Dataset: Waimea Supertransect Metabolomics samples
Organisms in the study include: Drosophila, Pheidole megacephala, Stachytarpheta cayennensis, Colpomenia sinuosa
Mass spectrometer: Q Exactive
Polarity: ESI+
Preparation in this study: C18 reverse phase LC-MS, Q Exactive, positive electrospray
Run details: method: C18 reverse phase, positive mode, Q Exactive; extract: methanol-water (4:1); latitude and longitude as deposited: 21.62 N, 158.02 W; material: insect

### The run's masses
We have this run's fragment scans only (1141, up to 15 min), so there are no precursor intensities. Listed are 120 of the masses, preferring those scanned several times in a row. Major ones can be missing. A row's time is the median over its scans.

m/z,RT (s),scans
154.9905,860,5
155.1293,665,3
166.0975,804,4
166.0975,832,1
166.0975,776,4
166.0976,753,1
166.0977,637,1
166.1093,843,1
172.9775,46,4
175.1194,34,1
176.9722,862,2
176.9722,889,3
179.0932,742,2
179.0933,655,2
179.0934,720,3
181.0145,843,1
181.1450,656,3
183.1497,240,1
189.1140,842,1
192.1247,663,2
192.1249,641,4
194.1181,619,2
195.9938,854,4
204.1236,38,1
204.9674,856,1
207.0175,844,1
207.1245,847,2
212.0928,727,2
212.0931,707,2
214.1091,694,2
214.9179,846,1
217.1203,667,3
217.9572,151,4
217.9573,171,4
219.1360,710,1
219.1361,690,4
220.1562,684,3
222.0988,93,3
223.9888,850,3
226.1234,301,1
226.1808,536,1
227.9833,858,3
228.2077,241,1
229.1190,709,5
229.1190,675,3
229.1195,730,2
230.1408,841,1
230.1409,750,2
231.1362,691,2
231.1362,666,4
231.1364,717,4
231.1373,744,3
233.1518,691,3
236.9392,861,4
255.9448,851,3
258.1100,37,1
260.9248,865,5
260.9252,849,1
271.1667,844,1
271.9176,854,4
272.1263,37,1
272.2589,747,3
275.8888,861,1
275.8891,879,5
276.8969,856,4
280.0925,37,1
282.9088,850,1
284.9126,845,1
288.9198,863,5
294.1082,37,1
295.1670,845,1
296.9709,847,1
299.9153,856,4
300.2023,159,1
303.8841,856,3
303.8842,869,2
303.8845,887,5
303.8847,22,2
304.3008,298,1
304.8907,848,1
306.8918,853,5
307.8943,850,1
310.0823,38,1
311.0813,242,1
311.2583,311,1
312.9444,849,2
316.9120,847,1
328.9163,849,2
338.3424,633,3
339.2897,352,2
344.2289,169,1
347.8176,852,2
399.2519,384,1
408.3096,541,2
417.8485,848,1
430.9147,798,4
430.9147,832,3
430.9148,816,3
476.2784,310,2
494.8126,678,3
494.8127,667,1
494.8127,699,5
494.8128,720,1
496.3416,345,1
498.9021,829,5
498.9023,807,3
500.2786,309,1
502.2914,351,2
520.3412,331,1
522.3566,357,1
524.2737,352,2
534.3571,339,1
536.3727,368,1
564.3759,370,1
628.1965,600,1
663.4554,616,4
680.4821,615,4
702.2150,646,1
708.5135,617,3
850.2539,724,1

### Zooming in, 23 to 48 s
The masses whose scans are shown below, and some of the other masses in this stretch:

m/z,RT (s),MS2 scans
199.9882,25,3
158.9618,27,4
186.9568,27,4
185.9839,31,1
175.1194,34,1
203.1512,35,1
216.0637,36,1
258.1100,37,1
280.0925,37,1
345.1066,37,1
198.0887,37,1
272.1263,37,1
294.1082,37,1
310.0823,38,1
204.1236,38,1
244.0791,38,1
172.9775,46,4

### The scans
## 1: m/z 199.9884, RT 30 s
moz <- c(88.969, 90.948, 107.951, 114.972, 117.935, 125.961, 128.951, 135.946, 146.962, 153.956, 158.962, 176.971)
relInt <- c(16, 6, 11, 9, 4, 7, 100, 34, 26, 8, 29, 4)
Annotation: Likely inorganic or metal-containing ion. Confidence 0.80.

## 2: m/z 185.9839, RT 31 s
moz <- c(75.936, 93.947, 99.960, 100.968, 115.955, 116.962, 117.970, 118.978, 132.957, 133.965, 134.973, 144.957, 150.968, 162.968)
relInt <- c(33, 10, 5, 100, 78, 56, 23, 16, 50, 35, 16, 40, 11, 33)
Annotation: Likely inorganic or metal-containing ion. Confidence 0.80.

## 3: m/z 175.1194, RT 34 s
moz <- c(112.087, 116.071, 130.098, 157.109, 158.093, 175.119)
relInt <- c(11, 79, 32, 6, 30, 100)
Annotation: [M+H]+ of C6H14N4O2, probably Arginine, NC(N)=NCCCC(N)C(=O)O. Confidence 0.88. Class: Carboxylic acids and derivatives.
Peak assignments:
- 175.119 = C6H15N4O2+ (precursor)
- 158.093 = C6H12N3O2+
- 157.109 = C6H13N4O+
- 130.098 = C5H12N3O+
- 116.071 = C5H10NO2+ (piece *CCCC(N)C(=O)O)
- 112.087 = C5H10N3+
Candidates for C6H14N4O2 [M+H]+, with the chance of each:
- Arginine, NC(N)=NCCCC(N)C(=O)O, p=0.88
- none of these, p=0.12

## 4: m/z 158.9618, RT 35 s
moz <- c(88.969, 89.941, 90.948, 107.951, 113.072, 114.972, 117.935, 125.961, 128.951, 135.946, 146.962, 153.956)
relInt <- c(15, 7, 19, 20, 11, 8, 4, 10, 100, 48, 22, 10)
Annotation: Likely salt cluster ion. Confidence 0.80.

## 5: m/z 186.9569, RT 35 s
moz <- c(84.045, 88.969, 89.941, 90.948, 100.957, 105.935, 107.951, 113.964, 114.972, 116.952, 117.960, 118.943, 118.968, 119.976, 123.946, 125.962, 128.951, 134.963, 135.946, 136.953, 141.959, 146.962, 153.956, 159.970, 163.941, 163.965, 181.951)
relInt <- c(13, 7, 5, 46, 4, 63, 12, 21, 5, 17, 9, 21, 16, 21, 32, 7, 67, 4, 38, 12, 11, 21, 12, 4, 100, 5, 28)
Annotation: Likely inorganic or metal-containing ion. Confidence 0.80.

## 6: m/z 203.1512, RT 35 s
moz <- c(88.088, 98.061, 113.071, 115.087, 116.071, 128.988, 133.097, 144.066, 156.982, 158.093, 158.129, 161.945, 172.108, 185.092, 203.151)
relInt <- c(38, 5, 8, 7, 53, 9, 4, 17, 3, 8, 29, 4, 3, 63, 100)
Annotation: C8H19N4O2+; most likely C8H18N4O2 as [M+H]+. No structure assigned. Confidence 0.94. Class: Carboxylic acids and derivatives.
Peak assignments:
- 203.151 = C8H19N4O2+ (precursor)
- 172.108 = C7H14N3O2+
- 158.129 = C7H16N3O+
- 158.093 = C6H12N3O2+
- 133.097 = C5H13N2O2+
- 116.071 = C5H10NO2+
- 115.087 = C5H11N2O+
- 113.071 = C5H9N2O+
- 98.061 = C5H8NO+
- 88.088 = C3H10N3+
Candidates for C8H18N4O2 [M+H]+, with the chance of each:
- Symmetric dimethylarginine, CN=C(NC)NCCCC(N)C(=O)O, p=0.38
- none of these, p=0.62

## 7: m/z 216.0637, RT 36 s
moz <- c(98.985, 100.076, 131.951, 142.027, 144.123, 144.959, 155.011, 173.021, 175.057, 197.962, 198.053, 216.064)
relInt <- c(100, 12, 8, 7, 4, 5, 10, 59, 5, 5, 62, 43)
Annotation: [M+H]+ of C5H14NO6P, probably glycerol-3-phosphoethanolamine, NCCOP(=O)(O)OCC(O)CO. Confidence 0.88.
Peak assignments:
- 216.064 = C5H15NO6P+ (precursor)
- 198.053 = C5H13NO5P+
- 173.021 = C3H10O6P+
- 155.011 = C3H8O5P+
- 142.027 = C2H9NO4P+
- 100.076 = C5H10NO+
- 98.985 = H4O4P+
Candidates for C5H14NO6P [M+H]+, with the chance of each:
- glycerol-3-phosphoethanolamine, NCCOP(=O)(O)OCC(O)CO, p=0.88
- none of these, p=0.12

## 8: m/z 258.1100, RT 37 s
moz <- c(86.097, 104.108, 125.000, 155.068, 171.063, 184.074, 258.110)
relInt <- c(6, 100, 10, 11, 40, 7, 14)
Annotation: Composition C8H21NO6P+; not identified further. Confidence 0.95. Class: Glycerophospholipids.
Peak assignments:
- 258.110 = C8H21NO6P+ (precursor)
- 184.074 = C5H15NO4P+
- 125.000 = C2H6O4P+
- 104.108 = C5H14NO+
- 86.097 = C5H12N+

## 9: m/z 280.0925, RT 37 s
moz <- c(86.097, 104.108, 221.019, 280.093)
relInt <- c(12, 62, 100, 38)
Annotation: Glycero-3-phosphocholine, C[N+](C)(C)CCOP(=O)([O-])OCC(O)CO; C8H20NO6P, [M+Na]+. No standard was run. Confidence 0.98. Class: Glycerophospholipids.
Peak assignments:
- 280.093 = C8H20NNaO6P+ (precursor)
- 221.019 = C5H11NaO6P+ (piece *CCOP(=O)([O-])OCC(O)CO)
- 104.108 = C5H14NO+ choline
- 86.097 = C5H12N+
Candidates for C8H20NO6P [M+Na]+, with the chance of each:
- Glycero-3-phosphocholine, C[N+](C)(C)CCOP(=O)([O-])OCC(O)CO, p=0.98
- none of these, p=0.02

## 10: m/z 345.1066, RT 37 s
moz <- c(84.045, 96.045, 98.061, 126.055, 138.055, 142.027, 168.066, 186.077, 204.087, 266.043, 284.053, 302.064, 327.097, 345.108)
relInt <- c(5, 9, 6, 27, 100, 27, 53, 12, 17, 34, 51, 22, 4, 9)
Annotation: C10H22N2O9P+; most likely C10H21N2O9P as [M+H]+. No structure assigned. Confidence 0.86. Class: Organooxygen compounds.
Peak assignments:
- 345.108 = C10H22N2O9P+ (precursor)
- 327.097 = C10H20N2O8P+
- 302.064 = C8H17NO9P+
- 284.053 = C8H15NO8P+
- 266.043 = C8H13NO7P+
- 204.087 = C8H14NO5+
- 186.077 = C8H12NO4+
- 168.066 = C8H10NO3+
- 142.027 = C2H9NO4P+
- 138.055 = C7H8NO2+
- 126.055 = C6H8NO2+
- 98.061 = C5H8NO+
- 96.045 = C5H6NO+
- 84.045 = C4H6NO+
Candidates for C10H21N2O9P [M+H]+, with the chance of each:
- CC(=O)NC1C(O)OC(COP(=O)(O)OCCN)C(O)C1O, p=0.25
- CC(=O)NC1C(O)OC(CO)C(OP(=O)(O)OCCN)C1O (in silico), p=0.08
- none of these, p=0.67

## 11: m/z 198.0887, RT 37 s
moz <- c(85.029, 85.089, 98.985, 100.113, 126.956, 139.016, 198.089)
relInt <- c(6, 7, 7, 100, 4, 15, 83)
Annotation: Tentative composition C8H12N3O3+. This scan alone may not settle the call. Much of the strong signal is not assigned to this ion.

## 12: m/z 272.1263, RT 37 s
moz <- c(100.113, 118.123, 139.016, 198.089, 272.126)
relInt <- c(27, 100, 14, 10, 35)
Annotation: Composition C9H23NO6P+; not identified further. Confidence 0.97. Class: Glycerophospholipids. Another ion of the same compound would help confirm this.
Peak assignments:
- 272.126 = C9H23NO6P+ (precursor)
- 198.089 = C6H17NO4P+
- 139.016 = C3H8O4P+
- 118.123 = C6H16NO+
- 100.113 = C6H14N+

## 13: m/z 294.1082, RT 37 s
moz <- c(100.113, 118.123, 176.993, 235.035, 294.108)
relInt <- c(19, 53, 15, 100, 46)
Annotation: C9H22NNaO6P+; most likely C9H22NO6P as [M+Na]+. No structure assigned. Confidence 0.75. Class: Glycerophospholipids.
Peak assignments:
- 294.108 = C9H22NNaO6P+ (precursor)
- 235.035 = C6H13NaO6P+
- 176.993 = C3H7NaO5P+
- 118.123 = C6H16NO+
- 100.113 = C6H14N+
Candidates for C9H22NO6P [M+Na]+, with the chance of each:
- CC(C[N+](C)(C)C)OP(=O)([O-])OCC(O)CO, p=0.26
- C[N+](C)(C)CCCOP(=O)([O-])OCC(O)CO (in silico), p=0.05
- none of these, p=0.69

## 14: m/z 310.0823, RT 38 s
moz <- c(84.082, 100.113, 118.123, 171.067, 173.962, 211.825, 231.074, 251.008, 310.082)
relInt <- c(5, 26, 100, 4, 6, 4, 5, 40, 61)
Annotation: Comes out with scan 13, and the two masses fit one molecule, C9H22NO6P, as [M+Na]+ there and [M+K]+ here. Going by this scan only: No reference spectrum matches. No formula scored well. Fragments with one fitting formula: 118.123 C6H16NO+, 100.113 C6H14N+, 84.082 C5H10N+.

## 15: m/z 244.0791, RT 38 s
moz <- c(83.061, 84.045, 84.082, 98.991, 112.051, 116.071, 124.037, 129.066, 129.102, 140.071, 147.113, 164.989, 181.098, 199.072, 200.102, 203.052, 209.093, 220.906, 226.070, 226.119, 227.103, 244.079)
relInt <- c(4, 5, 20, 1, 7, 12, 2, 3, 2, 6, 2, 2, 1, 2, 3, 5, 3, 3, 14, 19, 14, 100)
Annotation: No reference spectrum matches. No formula scored well. Precursor loses H2O to 226.070. Fragments with one fitting formula: 116.071 C5H10NO2+, 112.051 C4H6N3O+, 84.082 C5H10N+, 84.045 C4H6NO+. Often a marker: 84.082 (lysine or pipecolate immonium), 84.045 (glutamate or glutamine fragment); isomers are possible.

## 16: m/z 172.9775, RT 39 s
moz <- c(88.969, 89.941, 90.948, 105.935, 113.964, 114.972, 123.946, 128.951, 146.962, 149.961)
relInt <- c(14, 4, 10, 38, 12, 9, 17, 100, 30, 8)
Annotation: Likely inorganic or metal-containing ion. Confidence 0.80.

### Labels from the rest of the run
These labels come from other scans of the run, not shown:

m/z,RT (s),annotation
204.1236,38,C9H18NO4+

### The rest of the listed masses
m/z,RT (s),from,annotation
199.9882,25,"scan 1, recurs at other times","probably an inorganic or metal-containing ion (perhaps background, or a peak's tail)"
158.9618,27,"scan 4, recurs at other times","probably a salt cluster ion (perhaps background, or a peak's tail)"
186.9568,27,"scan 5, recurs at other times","probably an inorganic or metal-containing ion (perhaps background, or a peak's tail)"
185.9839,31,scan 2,probably an inorganic or metal-containing ion
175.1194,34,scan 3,"likely Arginine, C6H14N4O2 [M+H]+"
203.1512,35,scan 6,probably C8H18N4O2 [M+H]+
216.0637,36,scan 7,"likely glycerol-3-phosphoethanolamine, C5H14NO6P [M+H]+"
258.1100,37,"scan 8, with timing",probably [M+H]+ of the molecule that gives 280.0925 (Glycero-3-phosphocholine)
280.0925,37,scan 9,"Glycero-3-phosphocholine, C8H20NO6P [M+Na]+"
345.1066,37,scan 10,probably C10H21N2O9P [M+H]+
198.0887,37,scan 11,tentatively C8H12N3O3+ (the spectrum may be mixed)
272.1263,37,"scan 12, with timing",probably [M+H]+ of the molecule that gives 294.1082 (C9H22NO6P)
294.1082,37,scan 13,probably C9H22NO6P [M+Na]+
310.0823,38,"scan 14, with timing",probably [M+K]+ of the molecule that gives 294.1082 (C9H22NO6P)
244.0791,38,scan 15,unknown
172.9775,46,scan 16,probably an inorganic or metal-containing ion

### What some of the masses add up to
- At 37 s, 2 masses probably come from one molecule, Glycero-3-phosphocholine (C8H20NO6P): 280.0925 [M+Na]+ and 258.1100 [M+H]+.
- At 37 s, 3 masses probably come from one molecule, C9H22NO6P: 294.1082 [M+Na]+, 272.1263 [M+H]+ and 310.0823 [M+K]+.